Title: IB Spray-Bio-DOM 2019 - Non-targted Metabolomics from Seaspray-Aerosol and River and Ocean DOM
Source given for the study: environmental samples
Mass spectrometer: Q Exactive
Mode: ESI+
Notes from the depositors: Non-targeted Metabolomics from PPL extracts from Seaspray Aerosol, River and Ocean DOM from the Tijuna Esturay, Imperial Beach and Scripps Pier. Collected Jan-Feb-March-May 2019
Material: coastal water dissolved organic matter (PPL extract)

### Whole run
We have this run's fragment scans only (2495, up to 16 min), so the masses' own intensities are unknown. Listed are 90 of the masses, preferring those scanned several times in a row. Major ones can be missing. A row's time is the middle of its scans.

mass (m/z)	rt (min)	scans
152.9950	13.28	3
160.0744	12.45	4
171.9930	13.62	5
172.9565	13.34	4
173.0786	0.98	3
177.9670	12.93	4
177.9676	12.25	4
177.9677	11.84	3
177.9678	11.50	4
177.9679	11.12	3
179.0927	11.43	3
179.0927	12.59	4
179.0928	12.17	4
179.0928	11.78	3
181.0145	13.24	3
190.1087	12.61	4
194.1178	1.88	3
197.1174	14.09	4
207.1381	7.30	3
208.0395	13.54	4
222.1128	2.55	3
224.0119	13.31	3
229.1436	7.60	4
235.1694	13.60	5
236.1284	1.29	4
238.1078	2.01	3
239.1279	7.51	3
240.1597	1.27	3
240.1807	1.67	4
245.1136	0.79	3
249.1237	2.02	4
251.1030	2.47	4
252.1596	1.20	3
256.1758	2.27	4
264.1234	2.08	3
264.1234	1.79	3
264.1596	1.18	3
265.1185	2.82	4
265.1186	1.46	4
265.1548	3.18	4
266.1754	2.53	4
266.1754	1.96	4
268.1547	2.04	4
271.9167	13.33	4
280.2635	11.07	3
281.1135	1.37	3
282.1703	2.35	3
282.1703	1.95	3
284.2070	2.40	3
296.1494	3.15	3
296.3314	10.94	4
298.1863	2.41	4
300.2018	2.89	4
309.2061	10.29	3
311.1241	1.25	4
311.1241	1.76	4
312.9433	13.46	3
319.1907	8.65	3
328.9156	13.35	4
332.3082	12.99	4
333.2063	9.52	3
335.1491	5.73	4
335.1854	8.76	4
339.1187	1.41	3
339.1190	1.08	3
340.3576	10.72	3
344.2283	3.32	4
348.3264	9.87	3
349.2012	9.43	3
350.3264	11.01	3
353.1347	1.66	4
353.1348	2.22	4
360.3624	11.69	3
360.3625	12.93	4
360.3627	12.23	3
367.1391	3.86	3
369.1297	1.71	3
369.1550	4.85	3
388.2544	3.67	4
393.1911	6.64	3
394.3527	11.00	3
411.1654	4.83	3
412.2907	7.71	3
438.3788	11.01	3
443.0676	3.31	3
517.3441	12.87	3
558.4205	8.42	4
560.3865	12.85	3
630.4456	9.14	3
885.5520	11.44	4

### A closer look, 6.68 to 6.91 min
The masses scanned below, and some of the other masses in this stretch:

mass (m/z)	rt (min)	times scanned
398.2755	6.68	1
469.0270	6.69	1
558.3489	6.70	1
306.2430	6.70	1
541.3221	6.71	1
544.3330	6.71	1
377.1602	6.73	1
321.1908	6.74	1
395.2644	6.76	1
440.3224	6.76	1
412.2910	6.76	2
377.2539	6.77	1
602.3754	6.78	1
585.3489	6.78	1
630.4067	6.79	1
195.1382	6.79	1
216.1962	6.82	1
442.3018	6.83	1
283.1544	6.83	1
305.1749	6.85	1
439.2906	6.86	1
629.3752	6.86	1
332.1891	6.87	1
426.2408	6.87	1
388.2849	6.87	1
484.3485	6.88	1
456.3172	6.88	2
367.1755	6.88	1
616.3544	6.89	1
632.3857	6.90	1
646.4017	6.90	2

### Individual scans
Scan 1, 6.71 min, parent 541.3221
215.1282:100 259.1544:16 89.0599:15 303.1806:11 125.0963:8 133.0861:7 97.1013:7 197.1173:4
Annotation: C25H49O12+; most likely C25H48O12 as [M+H]+. No structure assigned. Estimated probability 0.97.
Chance of each structure for C25H48O12 [M+H]+: O=C(CCCCCCCC(=O)OCCOCCOCCOCCO)OCCOCCOCCOCCO (in silico) 0.09 | O=C(O)CCCCCCCC(=O)OCCOCCOCCOCCOCCOCCOCCOCCO (in silico) 0.07 | none of these 0.84
Annotated peaks: 303.1806 C15H27O6+ | 259.1544 C13H23O5+ | 215.1282 C11H19O4+ | 197.1173 C11H17O3+ | 133.0861 C6H13O3+ | 125.0963 C8H13O+ | 97.1013 C7H13+ | 89.0599 C4H9O2+

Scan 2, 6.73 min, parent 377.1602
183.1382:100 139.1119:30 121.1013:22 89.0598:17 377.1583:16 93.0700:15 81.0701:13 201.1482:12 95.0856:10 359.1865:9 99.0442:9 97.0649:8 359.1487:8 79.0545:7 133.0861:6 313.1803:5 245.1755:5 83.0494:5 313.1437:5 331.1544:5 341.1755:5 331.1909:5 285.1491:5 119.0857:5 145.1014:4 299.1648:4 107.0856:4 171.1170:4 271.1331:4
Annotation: Composition C20H25O7+; not identified further. Estimated probability 0.94.
Annotated peaks: 377.1583 C20H25O7+ precursor | 359.1487 C20H23O6+ | 331.1544 C19H23O5+ | 313.1437 C19H21O4+ | 299.1648 C19H23O3+ | 285.1491 C18H21O3+ | 271.1331 C17H19O3+ | 183.1382 C11H19O2+ | 171.1170 C13H15+ | 145.1014 C11H13+ | 139.1119 C9H15O+ | 133.0861 C6H13O3+ | 121.1013 C9H13+ | 119.0857 C9H11+ | 107.0856 C8H11+ | 99.0442 C5H7O2+ | 97.0649 C6H9O+ | 95.0856 C7H11+ | 93.0700 C7H9+ | 89.0598 C4H9O2+ | 83.0494 C5H7O+ | 81.0701 C6H9+ | 79.0545 C6H7+

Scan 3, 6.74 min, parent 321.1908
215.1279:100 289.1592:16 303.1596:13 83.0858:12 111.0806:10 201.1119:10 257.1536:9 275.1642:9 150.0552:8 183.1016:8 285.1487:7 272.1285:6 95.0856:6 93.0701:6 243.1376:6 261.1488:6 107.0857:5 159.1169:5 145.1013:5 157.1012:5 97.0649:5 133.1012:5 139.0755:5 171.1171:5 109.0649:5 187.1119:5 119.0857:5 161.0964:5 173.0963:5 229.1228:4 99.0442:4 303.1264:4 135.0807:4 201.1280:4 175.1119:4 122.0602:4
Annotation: C15H29O7+; most likely C15H28O7 as [M+H]+. No structure assigned. Estimated probability 0.99.
Annotated peaks: 215.1279 C11H19O4+ | 201.1280 C14H17O+ | 201.1119 C10H17O4+ | 187.1119 C13H15O+ | 175.1119 C12H15O+ | 173.0963 C12H13O+ | 171.1171 C13H15+ | 161.0964 C11H13O+ | 159.1169 C12H15+ | 157.1012 C12H13+ | 145.1013 C11H13+ | 139.0755 C8H11O2+ | 135.0807 C9H11O+ | 133.1012 C10H13+ | 119.0857 C9H11+ | 111.0806 C7H11O+ | 109.0649 C7H9O+ | 107.0857 C8H11+ | 99.0442 C5H7O2+ | 97.0649 C6H9O+ | 95.0856 C7H11+ | 93.0701 C7H9+ | 83.0858 C6H11+

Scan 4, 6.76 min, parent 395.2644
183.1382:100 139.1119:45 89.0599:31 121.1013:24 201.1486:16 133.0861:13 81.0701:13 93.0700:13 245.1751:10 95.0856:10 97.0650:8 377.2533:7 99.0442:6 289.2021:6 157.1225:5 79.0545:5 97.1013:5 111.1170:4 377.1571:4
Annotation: C19H39O8+; most likely C19H38O8 as [M+H]+. No structure assigned. Estimated probability 0.98.
Chance of each structure for C19H38O8 [M+H]+: O=C(CCCCCCCCO)OCCOCCOCCOCCOCCO (in silico) 0.14 | none of these 0.86
Annotated peaks: 377.2533 C19H37O7+ | 289.2021 C15H29O5+ | 245.1751 C13H25O4+ | 201.1486 C11H21O3+ | 183.1382 C11H19O2+ | 157.1225 C9H17O2+ | 139.1119 C9H15O+ | 133.0861 C6H13O3+ | 121.1013 C9H13+ | 111.1170 C8H15+ | 99.0442 C5H7O2+ | 97.1013 C7H13+ | 97.0650 C6H9O+ | 95.0856 C7H11+ | 93.0700 C7H9+ | 89.0599 C4H9O2+ | 81.0701 C6H9+ | 79.0545 C6H7+

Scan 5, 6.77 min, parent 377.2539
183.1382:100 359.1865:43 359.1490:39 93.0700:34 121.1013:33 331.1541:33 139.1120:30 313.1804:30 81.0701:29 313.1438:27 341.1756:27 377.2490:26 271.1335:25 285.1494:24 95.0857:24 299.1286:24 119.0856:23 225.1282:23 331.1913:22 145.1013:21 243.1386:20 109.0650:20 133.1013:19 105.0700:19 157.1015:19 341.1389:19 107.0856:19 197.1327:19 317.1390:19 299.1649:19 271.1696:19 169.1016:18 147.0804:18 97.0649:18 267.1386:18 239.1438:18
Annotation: Comes out with scan 4, and together they fit one molecule, C19H38O8, as [M+H]+ there and [M+H-H2O]+ here. That would make the ion C19H37O7+.
Annotated peaks: 197.1327 C15H17+ | 183.1382 C11H19O2+ | 169.1016 C13H13+ | 157.1015 C12H13+ | 147.0804 C10H11O+ | 145.1013 C11H13+ | 139.1120 C9H15O+ | 133.1013 C10H13+ | 121.1013 C9H13+ | 119.0856 C9H11+ | 109.0650 C7H9O+ | 107.0856 C8H11+ | 105.0700 C8H9+ | 97.0649 C6H9O+ | 95.0857 C7H11+ | 93.0700 C7H9+ | 81.0701 C6H9+

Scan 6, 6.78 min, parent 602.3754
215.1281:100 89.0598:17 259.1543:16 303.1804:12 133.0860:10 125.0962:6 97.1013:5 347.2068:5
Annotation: C27H56NO13+; most likely C27H52O13 as [M+NH4]+. No structure assigned. Estimated probability 0.98.
Chance of each structure for C27H52O13 [M+NH4]+: O=C(O)CCCCCCCC(=O)OCCOCCOCCOCCOCCOCCOCCOCCOCCO (in silico) 0.15 | O=C(CCCCCCCC(=O)OCCOCCOCCOCCOCCO)OCCOCCOCCOCCO (in silico) 0.07 | none of these 0.78
Annotated peaks: 303.1804 C15H27O6+ | 259.1543 C13H23O5+ | 215.1281 C11H19O4+ | 133.0860 C6H13O3+ | 125.0962 C8H13O+ | 97.1013 C7H13+ | 89.0598 C4H9O2+

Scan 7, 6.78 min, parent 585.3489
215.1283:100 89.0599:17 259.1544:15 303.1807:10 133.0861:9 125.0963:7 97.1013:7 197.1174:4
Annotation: Appears at about the same time as scan 6, and the two masses fit one molecule, C27H52O13, as [M+NH4]+ there and [M+H]+ here. So this ion is probably C27H53O13+.
Annotated peaks: 303.1807 C15H27O6+ | 259.1544 C13H23O5+ | 215.1283 C11H19O4+ | 197.1174 C11H17O3+ | 133.0861 C6H13O3+ | 125.0963 C8H13O+ | 97.1013 C7H13+ | 89.0599 C4H9O2+

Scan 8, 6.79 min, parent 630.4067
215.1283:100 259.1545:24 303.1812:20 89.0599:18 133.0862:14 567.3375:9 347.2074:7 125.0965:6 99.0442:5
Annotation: C29H60NO13+; most likely C29H56O13 as [M+NH4]+. No structure assigned. Estimated probability 0.92.
Annotated peaks: 567.3375 C27H51O12+ | 303.1812 C15H27O6+ | 259.1545 C13H23O5+ | 215.1283 C11H19O4+ | 133.0862 C6H13O3+ | 125.0965 C8H13O+ | 99.0442 C5H7O2+ | 89.0599 C4H9O2+

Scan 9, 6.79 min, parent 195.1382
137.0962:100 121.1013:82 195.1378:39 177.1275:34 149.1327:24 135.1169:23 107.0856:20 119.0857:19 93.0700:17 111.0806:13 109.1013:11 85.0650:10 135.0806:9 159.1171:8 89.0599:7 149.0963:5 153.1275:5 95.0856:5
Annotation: Composition C12H19O2+; not identified further. Estimated probability 1.00.
Annotated peaks: 195.1378 C12H19O2+ precursor | 177.1275 C12H17O+ | 159.1171 C12H15+ | 153.1275 C10H17O+ | 149.1327 C11H17+ | 149.0963 C10H13O+ | 137.0962 C9H13O+ | 135.1169 C10H15+ | 135.0806 C9H11O+ | 121.1013 C9H13+ | 119.0857 C9H11+ | 111.0806 C7H11O+ | 109.1013 C8H13+ | 107.0856 C8H11+ | 95.0856 C7H11+ | 93.0700 C7H9+ | 85.0650 C5H9O+

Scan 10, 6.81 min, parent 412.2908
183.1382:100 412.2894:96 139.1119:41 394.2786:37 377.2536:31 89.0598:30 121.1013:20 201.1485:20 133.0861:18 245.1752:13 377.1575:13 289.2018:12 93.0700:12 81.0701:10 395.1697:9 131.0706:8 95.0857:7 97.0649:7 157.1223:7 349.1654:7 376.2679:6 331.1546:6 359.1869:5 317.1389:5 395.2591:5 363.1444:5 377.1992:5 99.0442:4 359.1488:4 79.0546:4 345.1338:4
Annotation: Elutes with scan 4, and the two masses fit one molecule, C19H38O8, as [M+H]+ there and [M+NH4]+ here. So this ion is probably C19H42NO8+.
Annotated peaks: 412.2894 C19H42NO8+ precursor | 377.2536 C19H37O7+ | 201.1485 C11H21O3+ | 183.1382 C11H19O2+ | 157.1223 C9H17O2+ | 139.1119 C9H15O+ | 133.0861 C6H13O3+ | 131.0706 C6H11O3+ | 121.1013 C9H13+ | 99.0442 C5H7O2+ | 97.0649 C6H9O+ | 95.0857 C7H11+ | 93.0700 C7H9+ | 89.0598 C4H9O2+ | 81.0701 C6H9+ | 79.0546 C6H7+

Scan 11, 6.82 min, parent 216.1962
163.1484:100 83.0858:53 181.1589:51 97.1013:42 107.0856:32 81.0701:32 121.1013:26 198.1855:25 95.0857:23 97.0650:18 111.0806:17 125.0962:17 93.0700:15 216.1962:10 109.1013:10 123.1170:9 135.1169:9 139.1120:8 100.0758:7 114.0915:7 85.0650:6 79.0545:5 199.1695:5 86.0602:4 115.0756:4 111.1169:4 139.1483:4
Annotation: Composition C12H26NO2+; not identified further. Estimated probability 1.00.
Annotated peaks: 216.1962 C12H26NO2+ precursor | 199.1695 C12H23O2+ | 198.1855 C12H24NO+ | 181.1589 C12H21O+ | 163.1484 C12H19+ | 139.1483 C10H19+ | 139.1120 C9H15O+ | 135.1169 C10H15+ | 123.1170 C9H15+ | 121.1013 C9H13+ | 115.0756 C6H11O2+ | 114.0915 C6H12NO+ | 111.1169 C8H15+ | 111.0806 C7H11O+ | 109.1013 C8H13+ | 107.0856 C8H11+ | 100.0758 C5H10NO+ | 97.1013 C7H13+ | 97.0650 C6H9O+ | 95.0857 C7H11+ | 93.0700 C7H9+ | 86.0602 C4H8NO+ | 85.0650 C5H9O+ | 83.0858 C6H11+ | 81.0701 C6H9+ | 79.0545 C6H7+

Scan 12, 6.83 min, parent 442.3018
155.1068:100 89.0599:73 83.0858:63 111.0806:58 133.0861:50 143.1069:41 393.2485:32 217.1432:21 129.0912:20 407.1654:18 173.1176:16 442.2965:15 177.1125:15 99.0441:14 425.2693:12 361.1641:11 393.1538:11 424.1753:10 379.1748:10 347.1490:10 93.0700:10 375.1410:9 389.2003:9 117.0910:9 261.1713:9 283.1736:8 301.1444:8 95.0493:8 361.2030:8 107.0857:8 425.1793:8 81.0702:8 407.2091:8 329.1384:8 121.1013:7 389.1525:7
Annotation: C20H44NO9+; most likely C20H40O9 as [M+NH4]+. No structure assigned. Estimated probability 0.98.
Annotated peaks: 442.2965 C20H44NO9+ precursor | 393.2485 C19H37O8+ | 217.1432 C11H21O4+ | 177.1125 C8H17O4+ | 173.1176 C9H17O3+ | 155.1068 C9H15O2+ | 143.1069 C8H15O2+ | 133.0861 C6H13O3+ | 129.0912 C7H13O2+ | 121.1013 C9H13+ | 117.0910 C6H13O2+ | 111.0806 C7H11O+ | 107.0857 C8H11+ | 99.0441 C5H7O2+ | 95.0493 C6H7O+ | 93.0700 C7H9+ | 89.0599 C4H9O2+ | 83.0858 C6H11+ | 81.0702 C6H9+

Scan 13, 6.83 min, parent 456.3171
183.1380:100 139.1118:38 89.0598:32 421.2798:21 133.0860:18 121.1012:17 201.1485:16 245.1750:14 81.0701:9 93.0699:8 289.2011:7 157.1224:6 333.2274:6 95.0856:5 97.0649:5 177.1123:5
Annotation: C21H46NO9+; most likely C21H42O9 as [M+NH4]+. No structure assigned. Estimated probability 0.99.
Chance of each structure for C21H42O9 [M+NH4]+: O=C(CCCCCCCCO)OCCOCCOCCOCCOCCOCCO (in silico) 0.07 | O=C(O)CCCCCCCCOCCOCCOCCOCCOCCOCCO (in silico) 0.03 | none of these 0.90
Annotated peaks: 421.2798 C21H41O8+ | 245.1750 C13H25O4+ | 201.1485 C11H21O3+ | 183.1380 C11H19O2+ | 177.1123 C8H17O4+ | 157.1224 C9H17O2+ | 139.1118 C9H15O+ | 133.0860 C6H13O3+ | 121.1012 C9H13+ | 97.0649 C6H9O+ | 95.0856 C7H11+ | 93.0699 C7H9+ | 89.0598 C4H9O2+ | 81.0701 C6H9+

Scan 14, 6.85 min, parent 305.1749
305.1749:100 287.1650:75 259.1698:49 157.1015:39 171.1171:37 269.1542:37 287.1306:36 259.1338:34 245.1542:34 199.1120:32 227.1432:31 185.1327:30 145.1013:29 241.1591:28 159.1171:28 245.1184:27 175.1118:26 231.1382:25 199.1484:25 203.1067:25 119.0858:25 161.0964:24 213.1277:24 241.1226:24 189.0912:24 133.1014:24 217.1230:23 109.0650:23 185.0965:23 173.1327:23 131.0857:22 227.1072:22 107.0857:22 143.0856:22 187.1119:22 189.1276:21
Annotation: Composition C18H25O4+; not identified further. Estimated probability 1.00.
Annotated peaks: 305.1749 C18H25O4+ precursor | 287.1650 C18H23O3+ | 269.1542 C18H21O2+ | 259.1698 C17H23O2+ | 259.1338 C16H19O3+ | 245.1542 C16H21O2+ | 245.1184 C15H17O3+ | 241.1591 C17H21O+ | 241.1226 C16H17O2+ | 231.1382 C15H19O2+ | 227.1432 C16H19O+ | 227.1072 C15H15O2+ | 217.1230 C14H17O2+ | 213.1277 C15H17O+ | 203.1067 C13H15O2+ | 199.1484 C15H19+ | 199.1120 C14H15O+ | 189.1276 C13H17O+ | 189.0912 C12H13O2+ | 187.1119 C13H15O+ | 185.1327 C14H17+ | 185.0965 C13H13O+ | 175.1118 C12H15O+ | 173.1327 C13H17+ | 171.1171 C13H15+ | 161.0964 C11H13O+ | 159.1171 C12H15+ | 157.1015 C12H13+ | 145.1013 C11H13+ | 143.0856 C11H11+ | 133.1014 C10H13+ | 131.0857 C10H11+ | 119.0858 C9H11+ | 109.0650 C7H9O+ | 107.0857 C8H11+

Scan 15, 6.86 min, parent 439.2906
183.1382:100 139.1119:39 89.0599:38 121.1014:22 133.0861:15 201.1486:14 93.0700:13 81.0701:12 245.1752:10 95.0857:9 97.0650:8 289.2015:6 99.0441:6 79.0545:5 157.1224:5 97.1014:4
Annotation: Elutes with scan 13, and together they fit one molecule, C21H42O9, as [M+NH4]+ there and [M+H]+ here. That would make the ion C21H43O9+.
Chance of each structure for C21H42O9 [M+H]+: O=C(CCCCCCCCO)OCCOCCOCCOCCOCCOCCO (in silico) 0.17 | none of these 0.83
Annotated peaks: 289.2015 C15H29O5+ | 245.1752 C13H25O4+ | 201.1486 C11H21O3+ | 183.1382 C11H19O2+ | 157.1224 C9H17O2+ | 139.1119 C9H15O+ | 133.0861 C6H13O3+ | 121.1014 C9H13+ | 99.0441 C5H7O2+ | 97.1014 C7H13+ | 97.0650 C6H9O+ | 95.0857 C7H11+ | 93.0700 C7H9+ | 89.0599 C4H9O2+ | 81.0701 C6H9+ | 79.0545 C6H7+

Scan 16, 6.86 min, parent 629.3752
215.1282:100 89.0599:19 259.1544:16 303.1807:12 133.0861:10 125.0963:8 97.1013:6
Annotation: C29H57O14+; most likely C29H56O14 as [M+H]+. No structure assigned. Estimated probability 0.95.
Chance of each structure for C29H56O14 [M+H]+: O=C(O)CCCCCCCC(=O)OCCOCCOCCOCCOCCOCCOCCOCCOCCOCCO (in silico) 0.14 | O=C(CCCCCCCC(=O)OCCOCCOCCOCCOCCO)OCCOCCOCCOCCOCCO (in silico) 0.03 | O=C(CCCCCCCC(=O)OCCOCCOCCOCCOCCOCCO)OCCOCCOCCOCCO (in silico) 0.03 | none of these 0.80
Annotated peaks: 303.1807 C15H27O6+ | 259.1544 C13H23O5+ | 215.1282 C11H19O4+ | 133.0861 C6H13O3+ | 125.0963 C8H13O+ | 97.1013 C7H13+ | 89.0599 C4H9O2+

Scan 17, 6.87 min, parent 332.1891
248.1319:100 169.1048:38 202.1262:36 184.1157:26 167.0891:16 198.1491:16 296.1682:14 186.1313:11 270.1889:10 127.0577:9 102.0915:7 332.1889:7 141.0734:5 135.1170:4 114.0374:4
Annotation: C16H30NO4S+; most likely C16H29NO4S as [M+H]+. No structure assigned. Estimated probability 0.91.
Annotated peaks: 332.1889 C16H30NO4S+ precursor | 296.1682 C16H26NO2S+ | 270.1889 C15H28NOS+ | 248.1319 C11H22NO3S+ | 202.1262 C10H20NOS+ | 198.1491 C11H20NO2+ | 186.1313 C10H20NS+ | 184.1157 C10H18NS+ | 169.1048 C10H17S+ | 167.0891 C10H15S+ | 141.0734 C8H13S+ | 135.1170 C10H15+ | 127.0577 C7H11S+ | 114.0374 C5H8NS+ | 102.0915 C5H12NO+

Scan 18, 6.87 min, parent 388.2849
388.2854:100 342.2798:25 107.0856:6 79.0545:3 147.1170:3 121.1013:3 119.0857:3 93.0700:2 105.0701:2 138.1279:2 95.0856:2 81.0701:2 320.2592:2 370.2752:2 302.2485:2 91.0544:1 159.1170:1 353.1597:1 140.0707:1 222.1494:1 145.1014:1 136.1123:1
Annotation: C24H38NO3+; most likely C24H37NO3 as [M+H]+. No structure assigned. Estimated probability 0.87.
Annotated peaks: 388.2854 C24H38NO3+ precursor | 370.2752 C24H36NO2+ | 342.2798 C23H36NO+ | 320.2592 C20H34NO2+ | 302.2485 C20H32NO+ | 222.1494 C13H20NO2+ | 159.1170 C12H15+ | 147.1170 C11H15+ | 145.1014 C11H13+ | 140.0707 C7H10NO2+ | 138.1279 C9H16N+ | 136.1123 C9H14N+ | 121.1013 C9H13+ | 119.0857 C9H11+ | 107.0856 C8H11+ | 105.0701 C8H9+ | 95.0856 C7H11+ | 93.0700 C7H9+ | 91.0544 C7H7+ | 81.0701 C6H9+ | 79.0545 C6H7+

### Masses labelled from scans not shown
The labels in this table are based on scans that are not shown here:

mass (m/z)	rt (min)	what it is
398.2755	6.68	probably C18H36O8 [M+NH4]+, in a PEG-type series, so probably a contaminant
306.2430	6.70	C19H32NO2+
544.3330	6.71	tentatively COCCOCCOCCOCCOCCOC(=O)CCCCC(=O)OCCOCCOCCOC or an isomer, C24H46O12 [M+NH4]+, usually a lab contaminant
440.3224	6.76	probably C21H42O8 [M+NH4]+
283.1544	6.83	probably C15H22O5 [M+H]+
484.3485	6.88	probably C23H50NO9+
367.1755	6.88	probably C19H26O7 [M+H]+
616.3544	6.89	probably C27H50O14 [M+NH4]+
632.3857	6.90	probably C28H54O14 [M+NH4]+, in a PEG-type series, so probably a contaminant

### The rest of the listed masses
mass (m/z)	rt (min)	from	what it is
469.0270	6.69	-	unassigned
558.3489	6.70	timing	probably [M+NH4]+ of the molecule that gives 541.3221 (C25H48O12), in a PEG-type series, so probably a contaminant
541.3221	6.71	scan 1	probably C25H48O12 [M+H]+, in a PEG-type series, so probably a contaminant
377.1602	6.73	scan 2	C20H25O7+
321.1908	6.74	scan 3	probably C15H28O7 [M+H]+
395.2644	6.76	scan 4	probably C19H38O8 [M+H]+, in a PEG-type series, so probably a contaminant
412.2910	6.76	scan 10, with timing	probably [M+NH4]+ of the molecule that gives 395.2644 (C19H38O8), in a PEG-type series, so probably a contaminant
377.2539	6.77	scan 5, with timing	probably [M+H-H2O]+ of the molecule that gives 395.2644 (C19H38O8), in a PEG-type series, so probably a contaminant
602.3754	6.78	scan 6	probably C27H52O13 [M+NH4]+, in a PEG-type series, so probably a contaminant
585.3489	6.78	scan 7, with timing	probably [M+H]+ of the molecule that gives 602.3754 (C27H52O13), in a PEG-type series, so probably a contaminant
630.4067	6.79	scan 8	probably C29H56O13 [M+NH4]+
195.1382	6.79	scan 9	C12H19O2+
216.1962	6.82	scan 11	C12H26NO2+
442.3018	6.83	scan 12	probably C20H40O9 [M+NH4]+, in a PEG-type series, so probably a contaminant
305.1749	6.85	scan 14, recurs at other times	C18H25O4+ (perhaps background, or a peak's tail)
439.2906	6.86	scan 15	probably C21H42O9 [M+H]+, in a PEG-type series, so probably a contaminant
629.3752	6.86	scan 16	probably C29H56O14 [M+H]+, in a PEG-type series, so probably a contaminant
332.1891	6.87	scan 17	probably C16H29NO4S [M+H]+
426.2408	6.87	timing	probably [M+K]+ of the molecule that gives 388.2849 (C24H37NO3)
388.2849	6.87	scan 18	probably C24H37NO3 [M+H]+
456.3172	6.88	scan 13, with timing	probably [M+NH4]+ of the molecule that gives 439.2906 (C21H42O9), in a PEG-type series, so probably a contaminant
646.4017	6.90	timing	probably [M+NH4]+ of the molecule that gives 629.3752 (C29H56O14), in a PEG-type series, so probably a contaminant

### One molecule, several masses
- At 6.71 min, 2 masses probably come from one molecule, C25H48O12, in a PEG-type series, so probably a contaminant: 541.3221 [M+H]+ and 558.3489 [M+NH4]+.
- At 6.76 min, 3 masses probably come from one molecule, C19H38O8, in a PEG-type series, so probably a contaminant: 395.2644 [M+H]+, 412.2910 [M+NH4]+ and 377.2539 [M+H-H2O]+.
- At 6.78 min, 2 masses probably come from one molecule, C27H52O13, in a PEG-type series, so probably a contaminant: 602.3754 [M+NH4]+ and 585.3489 [M+H]+.
- At 6.86 min, 2 masses probably come from one molecule, C21H42O9, in a PEG-type series, so probably a contaminant: 439.2906 [M+H]+ and 456.3172 [M+NH4]+.
- At 6.86 min, 2 masses probably come from one molecule, C29H56O14, in a PEG-type series, so probably a contaminant: 629.3752 [M+H]+ and 646.4017 [M+NH4]+.
- At 6.87 min, 2 masses probably come from one molecule, C24H37NO3: 388.2849 [M+H]+ and 426.2408 [M+K]+.